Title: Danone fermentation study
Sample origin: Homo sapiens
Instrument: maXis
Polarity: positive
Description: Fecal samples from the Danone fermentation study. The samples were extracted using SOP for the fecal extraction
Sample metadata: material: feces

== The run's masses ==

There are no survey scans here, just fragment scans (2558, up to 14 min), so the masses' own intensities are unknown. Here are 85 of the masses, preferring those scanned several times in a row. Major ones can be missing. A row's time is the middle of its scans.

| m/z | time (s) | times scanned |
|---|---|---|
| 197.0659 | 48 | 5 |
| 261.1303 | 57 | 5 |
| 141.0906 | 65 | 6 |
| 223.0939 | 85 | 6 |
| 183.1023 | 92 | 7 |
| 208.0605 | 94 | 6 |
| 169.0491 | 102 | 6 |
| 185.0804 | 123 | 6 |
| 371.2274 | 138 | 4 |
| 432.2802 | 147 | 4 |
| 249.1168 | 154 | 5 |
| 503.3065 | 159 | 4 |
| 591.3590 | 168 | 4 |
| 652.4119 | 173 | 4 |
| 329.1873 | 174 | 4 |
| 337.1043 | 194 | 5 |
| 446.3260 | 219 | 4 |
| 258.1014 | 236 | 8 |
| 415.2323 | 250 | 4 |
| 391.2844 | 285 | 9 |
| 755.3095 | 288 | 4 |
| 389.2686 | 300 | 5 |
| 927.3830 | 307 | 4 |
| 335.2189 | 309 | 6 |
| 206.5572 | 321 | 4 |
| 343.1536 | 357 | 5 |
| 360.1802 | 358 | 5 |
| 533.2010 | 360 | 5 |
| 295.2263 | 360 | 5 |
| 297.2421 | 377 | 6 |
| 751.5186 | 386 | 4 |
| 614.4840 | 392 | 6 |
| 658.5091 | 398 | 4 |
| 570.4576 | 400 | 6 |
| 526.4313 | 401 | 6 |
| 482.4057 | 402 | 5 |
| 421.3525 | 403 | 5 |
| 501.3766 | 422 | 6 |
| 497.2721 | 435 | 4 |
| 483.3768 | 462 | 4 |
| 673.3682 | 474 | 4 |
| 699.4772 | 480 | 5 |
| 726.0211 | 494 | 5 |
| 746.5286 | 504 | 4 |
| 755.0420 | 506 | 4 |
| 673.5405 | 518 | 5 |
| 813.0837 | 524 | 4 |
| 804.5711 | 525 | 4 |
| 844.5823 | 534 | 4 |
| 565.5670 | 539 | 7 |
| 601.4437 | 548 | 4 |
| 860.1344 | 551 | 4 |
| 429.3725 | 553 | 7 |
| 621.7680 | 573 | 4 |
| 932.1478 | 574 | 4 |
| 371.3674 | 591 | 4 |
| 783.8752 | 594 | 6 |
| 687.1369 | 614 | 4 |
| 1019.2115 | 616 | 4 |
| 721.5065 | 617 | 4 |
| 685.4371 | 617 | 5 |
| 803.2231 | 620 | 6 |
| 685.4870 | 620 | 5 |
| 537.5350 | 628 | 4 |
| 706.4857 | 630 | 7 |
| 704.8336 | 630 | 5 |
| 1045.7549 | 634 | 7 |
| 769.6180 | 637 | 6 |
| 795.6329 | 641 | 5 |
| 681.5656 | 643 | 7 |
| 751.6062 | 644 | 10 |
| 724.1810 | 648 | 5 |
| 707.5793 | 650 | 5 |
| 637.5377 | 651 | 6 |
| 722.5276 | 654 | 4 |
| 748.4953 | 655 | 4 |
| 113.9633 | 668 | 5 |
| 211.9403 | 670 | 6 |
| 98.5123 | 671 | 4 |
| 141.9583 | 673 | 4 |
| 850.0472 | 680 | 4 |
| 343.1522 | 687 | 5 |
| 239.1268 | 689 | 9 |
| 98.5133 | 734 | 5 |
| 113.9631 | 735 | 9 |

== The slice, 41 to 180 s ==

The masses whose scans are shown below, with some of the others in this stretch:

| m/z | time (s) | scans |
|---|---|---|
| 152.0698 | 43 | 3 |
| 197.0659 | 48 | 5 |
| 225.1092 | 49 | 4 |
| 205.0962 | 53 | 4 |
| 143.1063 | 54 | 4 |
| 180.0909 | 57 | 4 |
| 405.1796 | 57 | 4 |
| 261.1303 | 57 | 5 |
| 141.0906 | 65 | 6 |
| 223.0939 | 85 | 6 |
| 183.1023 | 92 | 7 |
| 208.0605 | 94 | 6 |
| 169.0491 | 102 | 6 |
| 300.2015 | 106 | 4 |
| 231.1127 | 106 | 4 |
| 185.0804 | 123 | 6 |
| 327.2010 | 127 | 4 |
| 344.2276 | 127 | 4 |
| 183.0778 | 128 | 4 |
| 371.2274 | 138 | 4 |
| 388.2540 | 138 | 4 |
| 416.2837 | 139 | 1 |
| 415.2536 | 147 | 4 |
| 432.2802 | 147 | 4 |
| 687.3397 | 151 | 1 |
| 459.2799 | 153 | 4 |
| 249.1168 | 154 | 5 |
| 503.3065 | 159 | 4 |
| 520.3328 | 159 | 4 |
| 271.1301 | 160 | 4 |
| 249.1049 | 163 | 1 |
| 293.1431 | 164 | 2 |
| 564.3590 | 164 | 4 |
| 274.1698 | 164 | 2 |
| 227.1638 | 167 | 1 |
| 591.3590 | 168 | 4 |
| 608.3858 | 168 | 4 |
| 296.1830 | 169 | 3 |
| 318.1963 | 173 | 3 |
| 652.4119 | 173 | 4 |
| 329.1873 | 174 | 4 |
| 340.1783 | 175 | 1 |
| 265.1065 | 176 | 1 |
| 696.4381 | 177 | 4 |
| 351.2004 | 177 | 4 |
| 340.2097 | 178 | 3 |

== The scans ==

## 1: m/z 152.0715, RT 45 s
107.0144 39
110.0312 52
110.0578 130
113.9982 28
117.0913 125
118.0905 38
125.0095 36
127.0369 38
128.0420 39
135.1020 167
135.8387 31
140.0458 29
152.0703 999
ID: Mass differences fit C2H7N to 107.0144.

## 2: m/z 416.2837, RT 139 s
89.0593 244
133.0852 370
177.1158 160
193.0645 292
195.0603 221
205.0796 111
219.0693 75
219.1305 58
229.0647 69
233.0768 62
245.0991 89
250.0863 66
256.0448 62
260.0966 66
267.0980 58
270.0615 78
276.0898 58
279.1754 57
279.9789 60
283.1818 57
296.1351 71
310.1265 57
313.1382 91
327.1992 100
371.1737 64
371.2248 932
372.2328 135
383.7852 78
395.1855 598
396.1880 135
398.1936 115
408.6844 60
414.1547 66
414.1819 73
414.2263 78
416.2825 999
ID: Mass differences fit C2H7N to 371.2248. Fragments with one fitting formula: 133.0852 C6H13O3+, 89.0593 C4H9O2+.

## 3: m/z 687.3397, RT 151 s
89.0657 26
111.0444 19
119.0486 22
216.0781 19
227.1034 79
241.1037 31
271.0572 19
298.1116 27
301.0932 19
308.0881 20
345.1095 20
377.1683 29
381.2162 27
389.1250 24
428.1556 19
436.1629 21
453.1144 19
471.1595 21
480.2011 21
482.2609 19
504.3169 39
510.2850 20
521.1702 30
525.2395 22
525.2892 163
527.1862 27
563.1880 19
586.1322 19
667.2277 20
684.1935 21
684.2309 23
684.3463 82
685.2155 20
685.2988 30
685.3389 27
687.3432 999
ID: Tentative composition C28H56NaO17+. A better scan would help confirm this.

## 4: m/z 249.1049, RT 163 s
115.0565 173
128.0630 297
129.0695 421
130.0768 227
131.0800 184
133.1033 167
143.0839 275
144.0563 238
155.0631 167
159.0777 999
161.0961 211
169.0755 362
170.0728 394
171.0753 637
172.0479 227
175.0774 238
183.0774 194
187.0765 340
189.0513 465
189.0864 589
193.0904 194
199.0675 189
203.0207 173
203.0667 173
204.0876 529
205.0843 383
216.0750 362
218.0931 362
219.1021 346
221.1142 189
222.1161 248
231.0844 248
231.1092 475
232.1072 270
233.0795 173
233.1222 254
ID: Fragments with one fitting formula: 129.0695 C10H9+.

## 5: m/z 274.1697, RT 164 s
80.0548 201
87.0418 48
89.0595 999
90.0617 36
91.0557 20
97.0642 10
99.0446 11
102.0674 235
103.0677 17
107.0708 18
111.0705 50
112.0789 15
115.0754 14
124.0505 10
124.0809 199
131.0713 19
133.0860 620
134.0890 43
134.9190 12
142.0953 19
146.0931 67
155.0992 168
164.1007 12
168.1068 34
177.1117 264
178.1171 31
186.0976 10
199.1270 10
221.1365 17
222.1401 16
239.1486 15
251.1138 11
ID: Unknown.

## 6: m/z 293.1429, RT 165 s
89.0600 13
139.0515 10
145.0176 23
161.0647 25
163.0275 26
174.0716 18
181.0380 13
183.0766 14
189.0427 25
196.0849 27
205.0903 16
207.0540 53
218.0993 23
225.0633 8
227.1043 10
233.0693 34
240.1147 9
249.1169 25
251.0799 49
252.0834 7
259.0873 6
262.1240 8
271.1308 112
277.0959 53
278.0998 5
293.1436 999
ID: Probably not a sample metabolite as such: calcium adduct ion, CaC15H25O3+.

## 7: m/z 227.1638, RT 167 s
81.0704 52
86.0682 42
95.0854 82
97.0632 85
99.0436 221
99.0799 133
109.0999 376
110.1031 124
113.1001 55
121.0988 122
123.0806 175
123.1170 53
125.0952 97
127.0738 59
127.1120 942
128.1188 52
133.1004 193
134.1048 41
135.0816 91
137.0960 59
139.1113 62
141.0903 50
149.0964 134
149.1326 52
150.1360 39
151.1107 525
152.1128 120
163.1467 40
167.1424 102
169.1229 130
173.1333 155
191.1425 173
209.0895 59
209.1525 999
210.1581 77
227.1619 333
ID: Likely formula C13H22O3 ([M+H]+, ion C13H23O3+).
Structure candidates for C13H22O3 [M+H]+, most likely first: 6,6-dimethyl-2,5,10-undecanetrione, CC(=O)CCCC(C)(C)C(=O)CCC(C)=O (19%) | other (81%)
Peak assignments: 81.0704 C6H9+ | 95.0854 C7H11+ | 99.0436 C5H7O2+ | 99.0799 C6H11O+ | 123.0806 C8H11O+ | 123.1170 C9H15+ | 125.0952 C8H13O+ | 127.1120 C8H15O+ | 133.1004 C10H13+ | 137.0960 C9H13O+ loss of C4H10O2 | 139.1113 C9H15O+ loss of C4H8O2 | 141.0903 C8H13O2+ loss of C5H10O | 149.0964 C10H13O+ | 149.1326 C11H17+ loss of C2H6O3 | 151.1107 C10H15O+ loss of C3H8O2 | 167.1424 C11H19O+ loss of C2H4O2 | 169.1229 C10H17O2+ loss of C3H6O | 191.1425 C13H19O+ loss of 2 H2O | 209.1525 C13H21O2+ loss of H2O | 227.1619 precursor

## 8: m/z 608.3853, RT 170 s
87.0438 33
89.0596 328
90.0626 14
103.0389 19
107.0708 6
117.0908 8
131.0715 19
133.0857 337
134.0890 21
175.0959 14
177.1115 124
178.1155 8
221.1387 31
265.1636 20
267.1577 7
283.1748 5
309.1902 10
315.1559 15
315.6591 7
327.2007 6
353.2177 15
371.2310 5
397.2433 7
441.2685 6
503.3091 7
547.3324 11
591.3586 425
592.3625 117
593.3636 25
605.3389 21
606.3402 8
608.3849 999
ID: [M+NH4]+ of C26H54O14, probably HO-PEG13-OH, OCCOCCOCCOCCOCCOCCOCCOCCOCCOCCOCCOCCOCCO. Likely class: Organooxygen compounds.
Structure candidates for C26H54O14 [M+NH4]+, most likely first: HO-PEG13-OH, OCCOCCOCCOCCOCCOCCOCCOCCOCCOCCOCCOCCOCCO (86%) | other (14%)
Peak assignments: 87.0438 C4H7O2+ | 89.0596 C4H9O2+ | 103.0389 C4H7O3+ | 133.0857 C6H13O3+ | 177.1115 C8H17O4+ | 221.1387 C10H21O5+ | 265.1636 C12H25O6+ | 591.3586 C26H55O14+ loss of NH3 | 608.3849 precursor

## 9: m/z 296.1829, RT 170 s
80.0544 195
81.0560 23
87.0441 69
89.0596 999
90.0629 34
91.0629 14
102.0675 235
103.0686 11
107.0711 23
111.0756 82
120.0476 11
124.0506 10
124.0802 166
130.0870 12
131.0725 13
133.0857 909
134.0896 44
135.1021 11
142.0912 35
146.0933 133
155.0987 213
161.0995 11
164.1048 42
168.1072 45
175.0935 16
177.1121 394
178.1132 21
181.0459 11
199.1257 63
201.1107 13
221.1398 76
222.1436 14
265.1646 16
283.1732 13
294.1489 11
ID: Fragments with one fitting formula: 133.0857 C6H13O3+, 89.0596 C4H9O2+, 87.0441 C4H7O2+.

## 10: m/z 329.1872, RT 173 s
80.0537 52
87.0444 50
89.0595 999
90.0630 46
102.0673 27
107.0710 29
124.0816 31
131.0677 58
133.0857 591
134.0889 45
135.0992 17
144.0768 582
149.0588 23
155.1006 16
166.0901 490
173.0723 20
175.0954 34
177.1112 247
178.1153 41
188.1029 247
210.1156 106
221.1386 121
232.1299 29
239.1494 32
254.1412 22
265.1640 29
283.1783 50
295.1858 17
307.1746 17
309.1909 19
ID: Fragments with one fitting formula: 133.0857 C6H13O3+, 89.0595 C4H9O2+.

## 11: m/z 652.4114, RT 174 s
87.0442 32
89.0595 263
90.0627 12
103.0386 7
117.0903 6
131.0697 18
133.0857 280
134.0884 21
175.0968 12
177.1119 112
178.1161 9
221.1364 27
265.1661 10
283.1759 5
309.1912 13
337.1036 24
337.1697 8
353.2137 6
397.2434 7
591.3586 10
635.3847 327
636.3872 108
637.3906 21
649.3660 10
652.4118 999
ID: [M+NH4]+ of C28H58O15, probably HO-PEG14-OH, OCCOCCOCCOCCOCCOCCOCCOCCOCCOCCOCCOCCOCCOCCO. Likely class: Organooxygen compounds.
Structure candidates for C28H58O15 [M+NH4]+, most likely first: HO-PEG14-OH, OCCOCCOCCOCCOCCOCCOCCOCCOCCOCCOCCOCCOCCOCCO (86%) | other (14%)
Peak assignments: 87.0442 C4H7O2+ | 89.0595 C4H9O2+ | 131.0697 C6H11O3+ | 133.0857 C6H13O3+ | 177.1119 C8H17O4+ | 635.3847 C28H59O15+ loss of NH3 | 652.4118 precursor

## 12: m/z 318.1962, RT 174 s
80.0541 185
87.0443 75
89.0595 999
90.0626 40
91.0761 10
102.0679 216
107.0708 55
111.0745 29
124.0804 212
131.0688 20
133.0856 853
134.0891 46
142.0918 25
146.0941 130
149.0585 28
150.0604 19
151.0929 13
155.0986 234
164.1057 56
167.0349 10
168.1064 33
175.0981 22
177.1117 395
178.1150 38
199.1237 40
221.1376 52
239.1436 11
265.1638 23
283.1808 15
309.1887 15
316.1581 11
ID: Fragments with one fitting formula: 89.0595 C4H9O2+, 87.0443 C4H7O2+.

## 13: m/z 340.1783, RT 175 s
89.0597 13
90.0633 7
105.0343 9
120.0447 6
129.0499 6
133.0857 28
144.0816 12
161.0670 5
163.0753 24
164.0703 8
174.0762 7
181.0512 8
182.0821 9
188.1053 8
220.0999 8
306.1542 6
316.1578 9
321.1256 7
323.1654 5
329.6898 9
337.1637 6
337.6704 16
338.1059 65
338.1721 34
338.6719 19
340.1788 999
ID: Fragments with one fitting formula: 133.0857 C6H13O3+, 89.0597 C4H9O2+.

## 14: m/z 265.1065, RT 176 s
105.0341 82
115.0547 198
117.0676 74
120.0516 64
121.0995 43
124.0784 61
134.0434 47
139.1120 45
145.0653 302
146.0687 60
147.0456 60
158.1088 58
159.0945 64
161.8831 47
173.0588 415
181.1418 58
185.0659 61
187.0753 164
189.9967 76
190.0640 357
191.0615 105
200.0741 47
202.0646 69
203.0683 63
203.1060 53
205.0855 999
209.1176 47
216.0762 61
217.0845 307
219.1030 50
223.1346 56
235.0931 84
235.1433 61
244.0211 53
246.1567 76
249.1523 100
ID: Composition C14H17O5+; not identified further. A better scan would help confirm this.
Peak assignments: 105.0341 C7H5O+ | 115.0547 C9H7+ | 145.0653 C10H9O+ | 173.0588 C11H9O2+ loss of C3H8O3 | 187.0753 C12H11O2+ loss of C2H6O3 | 203.1060 C13H15O2+ loss of CH2O3 | 205.0855 C12H13O3+ loss of C2H4O2 | 209.1176 C12H17O3+ loss of C2O2 | 217.0845 C13H13O3+ loss of CH4O2

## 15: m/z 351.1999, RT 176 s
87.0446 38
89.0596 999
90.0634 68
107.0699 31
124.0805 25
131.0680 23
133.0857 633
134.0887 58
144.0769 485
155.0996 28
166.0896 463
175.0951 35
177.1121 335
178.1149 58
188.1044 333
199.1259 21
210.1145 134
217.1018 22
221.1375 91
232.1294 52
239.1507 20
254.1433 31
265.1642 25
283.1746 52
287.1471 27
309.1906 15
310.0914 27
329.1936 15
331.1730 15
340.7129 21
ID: Fragments with one fitting formula: 133.0857 C6H13O3+, 89.0596 C4H9O2+.

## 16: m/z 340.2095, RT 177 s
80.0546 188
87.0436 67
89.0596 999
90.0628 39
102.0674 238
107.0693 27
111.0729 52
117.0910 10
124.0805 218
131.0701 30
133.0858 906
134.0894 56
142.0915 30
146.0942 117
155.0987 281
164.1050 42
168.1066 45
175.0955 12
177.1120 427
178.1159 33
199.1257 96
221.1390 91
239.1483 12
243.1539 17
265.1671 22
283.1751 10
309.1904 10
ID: Fragments with one fitting formula: 133.0858 C6H13O3+, 89.0596 C4H9O2+, 87.0436 C4H7O2+.

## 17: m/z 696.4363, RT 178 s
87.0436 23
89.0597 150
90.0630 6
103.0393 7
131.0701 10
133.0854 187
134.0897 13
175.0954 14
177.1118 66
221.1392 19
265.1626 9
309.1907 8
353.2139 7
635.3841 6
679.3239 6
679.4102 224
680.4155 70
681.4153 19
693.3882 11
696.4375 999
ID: [M+NH4]+ of C30H62O16, probably HO-PEG15-OH, OCCOCCOCCOCCOCCOCCOCCOCCOCCOCCOCCOCCOCCOCCOCCO. Likely class: Organooxygen compounds.
Structure candidates for C30H62O16 [M+NH4]+, most likely first: HO-PEG15-OH, OCCOCCOCCOCCOCCOCCOCCOCCOCCOCCOCCOCCOCCOCCOCCO (76%) | other (24%)
Peak assignments: 87.0436 C4H7O2+ | 89.0597 C4H9O2+ | 131.0701 C6H11O3+ | 133.0854 C6H13O3+ | 175.0954 C8H15O4+ | 177.1118 C8H17O4+ | 679.4102 C30H63O16+ loss of NH3 | 696.4375 precursor

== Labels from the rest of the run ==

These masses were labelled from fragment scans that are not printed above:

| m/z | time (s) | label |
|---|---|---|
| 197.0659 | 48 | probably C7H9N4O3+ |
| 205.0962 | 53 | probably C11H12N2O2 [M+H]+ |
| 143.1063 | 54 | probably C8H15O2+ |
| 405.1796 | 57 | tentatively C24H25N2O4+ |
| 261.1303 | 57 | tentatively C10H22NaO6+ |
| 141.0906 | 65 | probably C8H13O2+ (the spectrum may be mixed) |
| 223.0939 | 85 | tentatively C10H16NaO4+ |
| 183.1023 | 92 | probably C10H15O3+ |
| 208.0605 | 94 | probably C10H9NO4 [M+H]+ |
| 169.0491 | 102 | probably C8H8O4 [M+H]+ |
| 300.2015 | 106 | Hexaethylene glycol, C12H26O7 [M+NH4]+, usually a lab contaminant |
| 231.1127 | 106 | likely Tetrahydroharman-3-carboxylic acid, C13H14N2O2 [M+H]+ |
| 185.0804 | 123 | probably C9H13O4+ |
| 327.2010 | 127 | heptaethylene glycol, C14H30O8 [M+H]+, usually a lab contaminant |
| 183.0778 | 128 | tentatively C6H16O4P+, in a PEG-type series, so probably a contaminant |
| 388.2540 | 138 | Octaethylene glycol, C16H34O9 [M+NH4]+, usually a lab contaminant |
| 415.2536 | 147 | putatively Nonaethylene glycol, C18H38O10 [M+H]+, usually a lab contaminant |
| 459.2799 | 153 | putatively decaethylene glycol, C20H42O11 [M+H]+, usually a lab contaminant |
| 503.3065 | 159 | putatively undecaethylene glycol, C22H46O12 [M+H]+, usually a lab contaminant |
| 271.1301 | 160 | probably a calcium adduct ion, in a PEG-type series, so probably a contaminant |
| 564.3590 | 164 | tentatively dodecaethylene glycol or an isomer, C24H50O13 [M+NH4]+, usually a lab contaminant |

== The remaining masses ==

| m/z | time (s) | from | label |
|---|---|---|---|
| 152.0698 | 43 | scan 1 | unassigned |
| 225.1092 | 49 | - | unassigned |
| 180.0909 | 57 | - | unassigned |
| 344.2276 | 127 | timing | probably [M+NH4]+ of the molecule that gives 327.2010 (heptaethylene glycol), usually a lab contaminant |
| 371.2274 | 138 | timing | probably [M+H]+ of the molecule that gives 388.2540 (Octaethylene glycol), usually a lab contaminant |
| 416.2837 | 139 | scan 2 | unassigned |
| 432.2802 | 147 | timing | probably [M+NH4]+ of the molecule that gives 415.2536 (putatively Nonaethylene glycol), usually a lab contaminant |
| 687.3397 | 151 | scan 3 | tentatively C28H56NaO17+ |
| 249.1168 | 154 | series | probably an ethoxylated polymer, in a series with steps of C2H4O |
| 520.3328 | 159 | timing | probably [M+NH4]+ of the molecule that gives 503.3065 (putatively undecaethylene glycol), usually a lab contaminant |
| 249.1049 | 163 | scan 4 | unassigned |
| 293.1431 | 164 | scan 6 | probably a calcium adduct ion, in a PEG-type series, so probably a contaminant |
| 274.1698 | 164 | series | probably an ethoxylated polymer, in a series with steps of C2H4O |
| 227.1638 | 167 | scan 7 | probably C13H22O3 [M+H]+ |
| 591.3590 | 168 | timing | probably [M+H]+ of the molecule that gives 608.3858 (likely HO-PEG13-OH), usually a lab contaminant |
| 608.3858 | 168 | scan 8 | likely HO-PEG13-OH, C26H54O14 [M+NH4]+, usually a lab contaminant |
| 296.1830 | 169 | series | probably an ethoxylated polymer, in a series with steps of C2H4O |
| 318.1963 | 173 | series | probably an ethoxylated polymer, in a series with steps of C2H4O |
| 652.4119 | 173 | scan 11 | likely HO-PEG14-OH, C28H58O15 [M+NH4]+, usually a lab contaminant |
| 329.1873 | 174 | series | probably an ethoxylated polymer, in a series with steps of C2H4O |
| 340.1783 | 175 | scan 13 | unassigned |
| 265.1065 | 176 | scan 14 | probably C14H17O5+ |
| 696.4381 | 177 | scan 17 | likely HO-PEG15-OH, C30H62O16 [M+NH4]+, usually a lab contaminant |
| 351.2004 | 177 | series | probably an ethoxylated polymer, in a series with steps of C2H4O |
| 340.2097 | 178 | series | probably an ethoxylated polymer, in a series with steps of C2H4O |

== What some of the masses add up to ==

- At 127 s, 2 masses probably come from one molecule, heptaethylene glycol (C14H30O8), usually a lab contaminant: 327.2010 [M+H]+ and 344.2276 [M+NH4]+.
- At 138 s, 2 masses probably come from one molecule, Octaethylene glycol (C16H34O9), usually a lab contaminant: 388.2540 [M+NH4]+ and 371.2274 [M+H]+.
- At 147 s, 2 masses probably come from one molecule, putatively Nonaethylene glycol (C18H38O10), usually a lab contaminant: 415.2536 [M+H]+ and 432.2802 [M+NH4]+.
- At 159 s, 2 masses probably come from one molecule, putatively undecaethylene glycol (C22H46O12), usually a lab contaminant: 503.3065 [M+H]+ and 520.3328 [M+NH4]+.
- At 168 s, 2 masses probably come from one molecule, likely HO-PEG13-OH (C26H54O14), usually a lab contaminant: 608.3858 [M+NH4]+ and 591.3590 [M+H]+.